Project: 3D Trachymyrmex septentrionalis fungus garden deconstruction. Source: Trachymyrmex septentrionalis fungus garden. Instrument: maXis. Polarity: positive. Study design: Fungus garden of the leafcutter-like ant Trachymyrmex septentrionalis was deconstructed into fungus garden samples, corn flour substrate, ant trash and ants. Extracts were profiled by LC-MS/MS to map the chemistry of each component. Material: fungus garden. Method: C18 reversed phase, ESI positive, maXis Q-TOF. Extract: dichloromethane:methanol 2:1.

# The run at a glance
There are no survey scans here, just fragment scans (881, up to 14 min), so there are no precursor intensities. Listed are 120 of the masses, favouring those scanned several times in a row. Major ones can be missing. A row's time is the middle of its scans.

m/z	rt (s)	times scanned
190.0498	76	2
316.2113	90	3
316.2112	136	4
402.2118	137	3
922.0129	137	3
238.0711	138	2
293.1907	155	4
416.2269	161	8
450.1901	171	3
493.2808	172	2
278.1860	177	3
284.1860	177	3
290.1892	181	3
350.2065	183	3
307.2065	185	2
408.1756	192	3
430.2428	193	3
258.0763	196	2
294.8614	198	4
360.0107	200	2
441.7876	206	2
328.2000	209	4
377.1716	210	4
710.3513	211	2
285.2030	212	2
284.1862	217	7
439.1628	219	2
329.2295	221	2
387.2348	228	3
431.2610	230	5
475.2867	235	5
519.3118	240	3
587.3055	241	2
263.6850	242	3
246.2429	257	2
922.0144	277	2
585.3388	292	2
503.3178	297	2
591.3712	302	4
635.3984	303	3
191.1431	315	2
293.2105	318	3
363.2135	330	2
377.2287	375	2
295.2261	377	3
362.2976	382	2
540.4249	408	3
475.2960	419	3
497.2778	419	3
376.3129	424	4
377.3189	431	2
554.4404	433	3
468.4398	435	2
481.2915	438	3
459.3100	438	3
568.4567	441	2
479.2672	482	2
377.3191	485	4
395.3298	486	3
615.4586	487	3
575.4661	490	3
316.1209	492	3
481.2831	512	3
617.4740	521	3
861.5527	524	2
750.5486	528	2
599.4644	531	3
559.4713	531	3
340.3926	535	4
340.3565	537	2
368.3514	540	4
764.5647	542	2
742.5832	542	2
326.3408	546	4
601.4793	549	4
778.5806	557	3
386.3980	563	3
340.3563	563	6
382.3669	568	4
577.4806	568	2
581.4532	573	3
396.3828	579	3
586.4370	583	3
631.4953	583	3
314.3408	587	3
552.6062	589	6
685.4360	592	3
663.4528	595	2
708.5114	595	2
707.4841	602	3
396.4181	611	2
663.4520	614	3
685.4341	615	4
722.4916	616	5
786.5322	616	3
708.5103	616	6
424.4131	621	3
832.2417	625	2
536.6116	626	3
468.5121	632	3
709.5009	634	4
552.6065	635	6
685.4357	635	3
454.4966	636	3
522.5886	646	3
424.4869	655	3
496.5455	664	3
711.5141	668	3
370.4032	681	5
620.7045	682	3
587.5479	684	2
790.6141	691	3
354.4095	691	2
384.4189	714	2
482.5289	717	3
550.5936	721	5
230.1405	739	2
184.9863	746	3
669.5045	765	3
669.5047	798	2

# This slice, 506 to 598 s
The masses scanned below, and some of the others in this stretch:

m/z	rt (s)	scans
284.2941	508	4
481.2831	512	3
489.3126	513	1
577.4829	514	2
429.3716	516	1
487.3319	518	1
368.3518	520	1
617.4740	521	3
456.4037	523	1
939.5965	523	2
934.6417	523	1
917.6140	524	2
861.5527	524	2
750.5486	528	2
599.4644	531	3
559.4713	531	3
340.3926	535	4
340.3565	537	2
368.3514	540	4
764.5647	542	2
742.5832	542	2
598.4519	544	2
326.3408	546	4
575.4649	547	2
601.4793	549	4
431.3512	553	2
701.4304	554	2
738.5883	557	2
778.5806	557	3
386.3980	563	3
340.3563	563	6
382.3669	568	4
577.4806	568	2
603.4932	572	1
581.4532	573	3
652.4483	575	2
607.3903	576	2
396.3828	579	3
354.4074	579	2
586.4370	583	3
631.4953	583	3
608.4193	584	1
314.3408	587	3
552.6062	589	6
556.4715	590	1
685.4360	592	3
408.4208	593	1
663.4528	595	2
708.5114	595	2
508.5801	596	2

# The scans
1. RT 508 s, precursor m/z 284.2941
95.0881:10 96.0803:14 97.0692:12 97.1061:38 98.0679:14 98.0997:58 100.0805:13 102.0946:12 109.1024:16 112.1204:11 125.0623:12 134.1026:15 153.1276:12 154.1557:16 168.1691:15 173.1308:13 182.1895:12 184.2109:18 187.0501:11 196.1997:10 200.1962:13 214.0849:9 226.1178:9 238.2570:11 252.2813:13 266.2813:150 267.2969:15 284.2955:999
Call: Tentative composition C18H38NO+.

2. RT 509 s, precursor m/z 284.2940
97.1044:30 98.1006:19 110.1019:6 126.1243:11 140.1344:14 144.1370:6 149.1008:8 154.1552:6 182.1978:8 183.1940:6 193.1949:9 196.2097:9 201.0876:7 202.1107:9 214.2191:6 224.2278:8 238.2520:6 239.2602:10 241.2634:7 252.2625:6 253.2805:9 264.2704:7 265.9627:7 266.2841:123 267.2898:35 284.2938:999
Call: C18H38NO+; most likely C18H37NO as [M+H]+. No structure assigned. This scan alone may not settle the call.
Assigned peaks:
284.2938 = C18H38NO+ (precursor)
266.2841 = C18H36N+

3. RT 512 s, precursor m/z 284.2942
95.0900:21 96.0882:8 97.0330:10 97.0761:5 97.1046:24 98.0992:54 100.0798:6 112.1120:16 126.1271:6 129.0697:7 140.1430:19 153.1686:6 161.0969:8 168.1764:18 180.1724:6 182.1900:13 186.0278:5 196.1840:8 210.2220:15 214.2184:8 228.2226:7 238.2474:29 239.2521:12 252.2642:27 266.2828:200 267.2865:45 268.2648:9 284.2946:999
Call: Composition C18H38NO+; not identified further. This scan alone may not settle the call.

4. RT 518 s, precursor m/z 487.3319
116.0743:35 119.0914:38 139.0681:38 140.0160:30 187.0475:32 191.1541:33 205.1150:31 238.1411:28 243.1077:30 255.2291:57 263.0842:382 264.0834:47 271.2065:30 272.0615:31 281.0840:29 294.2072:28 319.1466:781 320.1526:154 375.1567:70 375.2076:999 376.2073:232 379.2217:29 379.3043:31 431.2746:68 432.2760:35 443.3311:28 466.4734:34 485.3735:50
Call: C30H48O3P+; most likely C30H47O3P as [M+H]+. No structure assigned.
Assigned peaks:
431.2746 = C26H40O3P+
375.2076 = C22H32O3P+
319.1466 = C18H24O3P+
263.0842 = C14H16O3P+
Ranked candidates for C30H47O3P [M+H]+:
CCP(=O)(Oc1ccc(C(C)(C)C)cc1C(C)(C)C)Oc1ccc(C(C)(C)C)cc1C(C)(C)C (in silico), p=8%
bis(2,4-ditert-butyl-6-methylphenyl) hydrogen phosphite, Cc1cc(C(C)(C)C)cc(C(C)(C)C)c1OP(O)Oc1c(C)cc(C(C)(C)C)cc1C(C)(C)C, p=6%
bis(2,4-ditert-butylphenyl) ethyl phosphite, CCOP(Oc1ccc(C(C)(C)C)cc1C(C)(C)C)Oc1ccc(C(C)(C)C)cc1C(C)(C)C, p=4%
bis(2,6-ditert-butyl-4-methylphenyl) hydrogen phosphite, Cc1cc(C(C)(C)C)c(OP(O)Oc2c(C(C)(C)C)cc(C)cc2C(C)(C)C)c(C(C)(C)C)c1, p=4%
something else, p=78%

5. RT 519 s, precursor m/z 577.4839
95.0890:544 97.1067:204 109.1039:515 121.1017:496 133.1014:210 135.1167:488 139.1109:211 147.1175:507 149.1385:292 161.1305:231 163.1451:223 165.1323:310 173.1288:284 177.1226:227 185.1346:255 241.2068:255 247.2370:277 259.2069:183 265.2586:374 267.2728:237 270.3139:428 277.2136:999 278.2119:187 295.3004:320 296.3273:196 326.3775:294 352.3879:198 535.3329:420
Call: Tentative composition C36H65O5+. Much of the strong signal is not assigned to this ion.

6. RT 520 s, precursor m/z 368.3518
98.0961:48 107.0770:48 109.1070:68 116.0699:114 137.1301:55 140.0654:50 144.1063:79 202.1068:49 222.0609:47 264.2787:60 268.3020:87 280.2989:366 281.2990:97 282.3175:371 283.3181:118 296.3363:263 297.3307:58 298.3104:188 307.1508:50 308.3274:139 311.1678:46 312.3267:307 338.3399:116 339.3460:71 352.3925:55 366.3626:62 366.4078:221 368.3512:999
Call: Tentative composition C23H46NO2+. This scan alone may not settle the call.

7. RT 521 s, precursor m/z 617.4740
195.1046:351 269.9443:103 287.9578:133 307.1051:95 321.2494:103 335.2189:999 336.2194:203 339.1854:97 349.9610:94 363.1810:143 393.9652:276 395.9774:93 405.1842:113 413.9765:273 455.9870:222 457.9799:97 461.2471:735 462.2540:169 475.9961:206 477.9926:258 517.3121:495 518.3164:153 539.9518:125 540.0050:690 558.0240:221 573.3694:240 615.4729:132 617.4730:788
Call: Composition C36H66NaO6+; not identified further. This scan alone may not settle the call. Much of the strong signal is not assigned to this ion.

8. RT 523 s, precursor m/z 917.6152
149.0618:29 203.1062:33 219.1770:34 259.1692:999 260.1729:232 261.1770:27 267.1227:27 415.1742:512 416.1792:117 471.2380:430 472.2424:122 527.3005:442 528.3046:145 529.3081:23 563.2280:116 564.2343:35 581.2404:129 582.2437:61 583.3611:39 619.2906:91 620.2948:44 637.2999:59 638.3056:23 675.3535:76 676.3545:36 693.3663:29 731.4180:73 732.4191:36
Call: Likely CC(C)(C)c1cc(CCC(=O)OCC(CO)(COC(=O)CCc2cc(C(C)(C)C)c(O)c(C(C)(C)C)c2)COC(=O)CCc2cc(C(C)(C)C)c(O)c(C(C)(C)C)c2)cc(C(C)(C)C)c1O (C56H84O10, [M+H]+).
Assigned peaks:
731.4180 = C44H59O9+
675.3535 = C40H51O9+
637.2999 = C36H45O10+
619.2906 = C36H43O9+
581.2404 = C32H37O10+
563.2280 = C32H35O9+
527.3005 = C31H43O7+
471.2380 = C27H35O7+
415.1742 = C23H27O7+
259.1692 = C17H23O2+
Ranked candidates for C56H84O10 [M+H]+:
CC(C)(C)c1cc(CCC(=O)OCC(CO)(COC(=O)CCc2cc(C(C)(C)C)c(O)c(C(C)(C)C)c2)COC(=O)CCc2cc(C(C)(C)C)c(O)c(C(C)(C)C)c2)cc(C(C)(C)C)c1O, p=73%
something else, p=27%

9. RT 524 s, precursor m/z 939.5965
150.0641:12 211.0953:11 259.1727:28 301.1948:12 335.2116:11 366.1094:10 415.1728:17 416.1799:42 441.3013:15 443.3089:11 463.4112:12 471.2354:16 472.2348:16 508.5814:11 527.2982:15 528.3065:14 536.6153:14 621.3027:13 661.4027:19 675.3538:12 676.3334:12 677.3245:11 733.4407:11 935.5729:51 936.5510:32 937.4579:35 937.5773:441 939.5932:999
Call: Appears at about the same time as scan 8, and together they fit one molecule, C56H84O10, as [M+H]+ there and [M+Na]+ here. That would make the ion C56H84NaO10+.

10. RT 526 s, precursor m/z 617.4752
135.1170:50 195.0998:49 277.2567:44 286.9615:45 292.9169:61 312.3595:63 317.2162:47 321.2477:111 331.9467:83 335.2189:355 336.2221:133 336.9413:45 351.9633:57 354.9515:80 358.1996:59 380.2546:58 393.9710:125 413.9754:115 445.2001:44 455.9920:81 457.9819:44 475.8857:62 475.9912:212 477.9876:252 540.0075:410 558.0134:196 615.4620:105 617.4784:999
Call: Composition C36H66NaO6+; not identified further. This scan alone may not settle the call. Much of the strong signal is not assigned to this ion.

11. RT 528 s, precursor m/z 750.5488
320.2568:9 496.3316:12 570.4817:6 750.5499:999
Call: C41H77NNaO9+; most likely C41H77NO9 as [M+Na]+. No structure assigned.
Assigned peaks:
750.5499 = C41H77NNaO9+ (precursor)
496.3316 = C27H46NO7+
320.2568 = C18H35NNaO2+

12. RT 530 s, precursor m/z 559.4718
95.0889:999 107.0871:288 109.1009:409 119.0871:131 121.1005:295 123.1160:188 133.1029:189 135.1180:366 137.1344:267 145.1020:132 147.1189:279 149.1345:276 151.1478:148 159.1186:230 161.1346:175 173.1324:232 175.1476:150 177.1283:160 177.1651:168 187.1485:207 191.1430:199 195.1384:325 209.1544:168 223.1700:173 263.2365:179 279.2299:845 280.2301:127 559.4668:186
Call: Tentative composition C36H63O4+. This scan alone may not settle the call.

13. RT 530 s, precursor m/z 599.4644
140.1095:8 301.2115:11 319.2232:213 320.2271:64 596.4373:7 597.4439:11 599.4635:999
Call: Tentative composition C36H64NaO5+. This ion alone may not settle the call.

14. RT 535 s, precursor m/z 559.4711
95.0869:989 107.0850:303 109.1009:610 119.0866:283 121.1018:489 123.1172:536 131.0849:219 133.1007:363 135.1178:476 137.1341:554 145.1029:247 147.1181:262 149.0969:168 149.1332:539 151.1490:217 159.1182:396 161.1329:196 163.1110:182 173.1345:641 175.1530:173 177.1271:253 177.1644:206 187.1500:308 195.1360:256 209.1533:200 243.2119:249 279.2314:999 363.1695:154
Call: Composition C36H63O4+; not identified further. Likely class: Fatty Acyls.
Assigned peaks:
279.2314 = C18H31O2+
243.2119 = C18H27+
209.1533 = C13H21O2+
187.1500 = C14H19+
177.1644 = C13H21+
177.1271 = C12H17O+
161.1329 = C12H17+
159.1182 = C12H15+
151.1490 = C11H19+
149.1332 = C11H17+
149.0969 = C10H13O+
147.1181 = C11H15+
137.1341 = C10H17+
135.1178 = C10H15+
133.1007 = C10H13+
123.1172 = C9H15+
121.1018 = C9H13+
119.0866 = C9H11+
109.1009 = C8H13+
107.0850 = C8H11+
95.0869 = C7H11+

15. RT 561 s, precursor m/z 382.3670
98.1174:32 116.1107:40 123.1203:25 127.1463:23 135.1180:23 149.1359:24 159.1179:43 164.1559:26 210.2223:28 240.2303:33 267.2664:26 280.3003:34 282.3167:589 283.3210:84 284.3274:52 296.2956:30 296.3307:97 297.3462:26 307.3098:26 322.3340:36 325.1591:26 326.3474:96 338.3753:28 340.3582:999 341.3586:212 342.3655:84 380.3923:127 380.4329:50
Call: Composition C24H48NO2+; not identified further.
Assigned peaks:
340.3582 = C22H46NO+
296.3307 = C20H42N+
282.3167 = C19H40N+
159.1179 = C12H15+

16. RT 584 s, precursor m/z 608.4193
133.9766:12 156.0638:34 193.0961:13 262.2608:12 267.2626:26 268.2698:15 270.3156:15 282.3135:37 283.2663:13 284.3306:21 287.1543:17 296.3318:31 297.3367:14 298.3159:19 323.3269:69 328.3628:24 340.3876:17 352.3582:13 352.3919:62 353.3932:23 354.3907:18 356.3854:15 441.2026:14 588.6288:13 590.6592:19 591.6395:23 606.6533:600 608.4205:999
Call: Tentative composition C36H60NNaO3P+. This ion alone may not settle the call.

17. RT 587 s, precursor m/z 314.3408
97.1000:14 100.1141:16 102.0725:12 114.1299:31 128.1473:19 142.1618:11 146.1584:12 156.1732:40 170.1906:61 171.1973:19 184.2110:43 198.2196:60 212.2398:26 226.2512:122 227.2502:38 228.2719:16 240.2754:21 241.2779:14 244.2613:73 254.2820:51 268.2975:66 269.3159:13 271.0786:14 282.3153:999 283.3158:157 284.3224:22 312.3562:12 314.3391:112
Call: Tentative composition C20H44NO+. This scan alone may not settle the call.
Assigned peaks:
282.3153 = C19H40N+
170.1906 = C11H24N+

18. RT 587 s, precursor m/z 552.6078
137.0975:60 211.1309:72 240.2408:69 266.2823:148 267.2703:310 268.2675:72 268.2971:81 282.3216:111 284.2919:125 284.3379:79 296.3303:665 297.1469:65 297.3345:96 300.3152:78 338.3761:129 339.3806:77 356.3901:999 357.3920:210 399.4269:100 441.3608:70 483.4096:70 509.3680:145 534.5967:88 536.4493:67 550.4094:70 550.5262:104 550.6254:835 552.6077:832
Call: Tentative composition C37H78NO+.
Assigned peaks:
552.6077 = C37H78NO+ (precursor)
534.5967 = C37H76N+
356.3901 = C23H50NO+
296.3303 = C20H42N+
267.2703 = C18H35O+

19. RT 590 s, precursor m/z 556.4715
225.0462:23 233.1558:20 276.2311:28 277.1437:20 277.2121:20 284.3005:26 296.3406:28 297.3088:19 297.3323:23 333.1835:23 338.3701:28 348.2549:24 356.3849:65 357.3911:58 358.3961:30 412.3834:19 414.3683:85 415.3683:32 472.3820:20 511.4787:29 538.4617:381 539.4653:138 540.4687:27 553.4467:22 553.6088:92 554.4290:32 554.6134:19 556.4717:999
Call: Tentative composition C36H62NO3+.

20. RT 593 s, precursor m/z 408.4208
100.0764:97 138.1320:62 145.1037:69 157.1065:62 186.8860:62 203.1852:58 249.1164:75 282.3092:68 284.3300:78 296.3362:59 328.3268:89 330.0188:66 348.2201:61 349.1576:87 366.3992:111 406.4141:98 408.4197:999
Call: Tentative composition C27H54NO+. This scan alone may not settle the call.

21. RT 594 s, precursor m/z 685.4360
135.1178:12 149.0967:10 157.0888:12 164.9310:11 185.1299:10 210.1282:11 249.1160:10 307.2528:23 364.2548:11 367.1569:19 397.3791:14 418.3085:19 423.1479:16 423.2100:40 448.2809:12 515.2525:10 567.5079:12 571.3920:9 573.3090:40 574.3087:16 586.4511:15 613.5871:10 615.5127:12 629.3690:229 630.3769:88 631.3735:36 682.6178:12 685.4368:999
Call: Composition C42H63NaO4P+; not identified further. This ion alone may not settle the call.

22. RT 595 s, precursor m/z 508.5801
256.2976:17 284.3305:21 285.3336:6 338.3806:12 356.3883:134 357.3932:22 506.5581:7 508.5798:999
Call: Tentative composition C35H74N+. This scan alone may not settle the call.

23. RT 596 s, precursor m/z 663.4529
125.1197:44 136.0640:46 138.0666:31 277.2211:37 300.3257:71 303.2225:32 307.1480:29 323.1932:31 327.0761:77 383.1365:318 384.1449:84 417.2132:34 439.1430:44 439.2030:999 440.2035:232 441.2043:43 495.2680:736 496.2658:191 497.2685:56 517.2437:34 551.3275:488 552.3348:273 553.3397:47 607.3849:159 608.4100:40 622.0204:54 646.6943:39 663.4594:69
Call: Likely Tris(2,4-di-tert-butylphenyl)phosphate, CC(C)(C)c1ccc(OP(=O)(Oc2ccc(C(C)(C)C)cc2C(C)(C)C)Oc2ccc(C(C)(C)C)cc2C(C)(C)C)c(C(C)(C)C)c1 (C42H63O4P, [M+H]+). Likely class: Organic phosphoric acids and derivatives.
Assigned peaks:
663.4594 = C42H64O4P+ (precursor)
552.3348 = C34H49O4P+•
551.3275 = C34H48O4P+
495.2680 = C30H40O4P+
439.2030 = C26H32O4P+
Ranked candidates for C42H63O4P [M+H]+:
Tris(2,4-di-tert-butylphenyl)phosphate, CC(C)(C)c1ccc(OP(=O)(Oc2ccc(C(C)(C)C)cc2C(C)(C)C)Oc2ccc(C(C)(C)C)cc2C(C)(C)C)c(C(C)(C)C)c1, p=82%
something else, p=18%

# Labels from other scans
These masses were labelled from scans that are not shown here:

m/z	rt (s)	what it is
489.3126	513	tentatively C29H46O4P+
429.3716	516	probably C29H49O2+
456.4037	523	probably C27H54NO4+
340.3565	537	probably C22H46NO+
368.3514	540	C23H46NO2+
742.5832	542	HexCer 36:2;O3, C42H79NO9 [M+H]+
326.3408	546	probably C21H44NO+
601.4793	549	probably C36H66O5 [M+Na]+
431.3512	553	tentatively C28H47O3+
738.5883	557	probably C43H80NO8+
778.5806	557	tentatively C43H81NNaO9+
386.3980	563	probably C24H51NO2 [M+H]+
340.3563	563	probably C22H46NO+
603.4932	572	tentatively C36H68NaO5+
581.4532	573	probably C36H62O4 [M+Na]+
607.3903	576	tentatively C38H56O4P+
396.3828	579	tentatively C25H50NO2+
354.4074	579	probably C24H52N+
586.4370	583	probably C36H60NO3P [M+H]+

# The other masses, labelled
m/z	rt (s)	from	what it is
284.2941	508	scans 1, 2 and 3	probably C18H37NO [M+H]+
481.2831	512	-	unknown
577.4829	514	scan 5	tentatively C36H65O5+ (the spectrum may be mixed)
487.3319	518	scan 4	probably C30H47O3P [M+H]+
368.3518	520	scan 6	tentatively C23H46NO2+
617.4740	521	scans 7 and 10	probably C36H66NaO6+ (the spectrum may be mixed)
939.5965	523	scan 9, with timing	probably [M+Na]+ of the molecule that gives 917.6140 (C56H84O10), usually a lab contaminant
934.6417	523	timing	probably [M+NH4]+ of the molecule that gives 917.6140 (C56H84O10), usually a lab contaminant
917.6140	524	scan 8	likely CC(C)(C)c1cc(CCC(=O)OCC(CO)(COC(=O)CCc2cc(C(C)(C)C)c(O)c(C(C)(C)C)c2)COC(=O)CCc2cc(C(C)(C)C)c(O)c(C(C)(C)C)c2)cc(C(C)(C)C)c1O, C56H84O10 [M+H]+, usually a lab contaminant
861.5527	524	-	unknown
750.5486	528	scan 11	probably C41H77NO9 [M+Na]+
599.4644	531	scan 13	tentatively C36H64NaO5+
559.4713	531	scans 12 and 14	tentatively C36H63O4+
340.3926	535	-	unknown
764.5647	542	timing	probably [M+Na]+ of the molecule that gives 742.5832 (HexCer 36:2;O3)
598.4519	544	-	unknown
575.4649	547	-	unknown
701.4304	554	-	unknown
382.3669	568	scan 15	C24H48NO2+
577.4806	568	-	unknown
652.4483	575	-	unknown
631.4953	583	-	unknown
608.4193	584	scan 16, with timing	probably [M+Na]+ of the molecule that gives 586.4370 (C36H60NO3P)
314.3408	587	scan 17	tentatively C20H44NO+
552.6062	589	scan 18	tentatively C37H78NO+
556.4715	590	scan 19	tentatively C36H62NO3+
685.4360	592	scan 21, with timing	probably [M+Na]+ of the molecule that gives 663.4528 (likely Tris(2,4-di-tert-butylphenyl)phosphate), usually a lab contaminant
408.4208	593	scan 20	tentatively C27H54NO+
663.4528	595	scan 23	likely Tris(2,4-di-tert-butylphenyl)phosphate, C42H63O4P [M+H]+, usually a lab contaminant
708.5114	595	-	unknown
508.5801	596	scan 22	tentatively C35H74N+

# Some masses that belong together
- At 524 s, 3 masses probably come from one molecule, likely CC(C)(C)c1cc(CCC(=O)OCC(CO)(COC(=O)CCc2cc(C(C)(C)C)c(O)c(C(C)(C)C)c2)COC(=O)CCc2cc(C(C)(C)C)c(O)c(C(C)(C)C)c2)cc(C(C)(C)C)c1O (C56H84O10), usually a lab contaminant: 917.6140 [M+H]+, 939.5965 [M+Na]+ and 934.6417 [M+NH4]+.
- At 542 s, 2 masses probably come from one molecule, HexCer 36:2;O3 (C42H79NO9): 742.5832 [M+H]+ and 764.5647 [M+Na]+.
- At 583 s, 2 masses probably come from one molecule, C36H60NO3P: 586.4370 [M+H]+ and 608.4193 [M+Na]+.
- At 595 s, 2 masses probably come from one molecule, likely Tris(2,4-di-tert-butylphenyl)phosphate (C42H63O4P), usually a lab contaminant: 663.4528 [M+H]+ and 685.4360 [M+Na]+.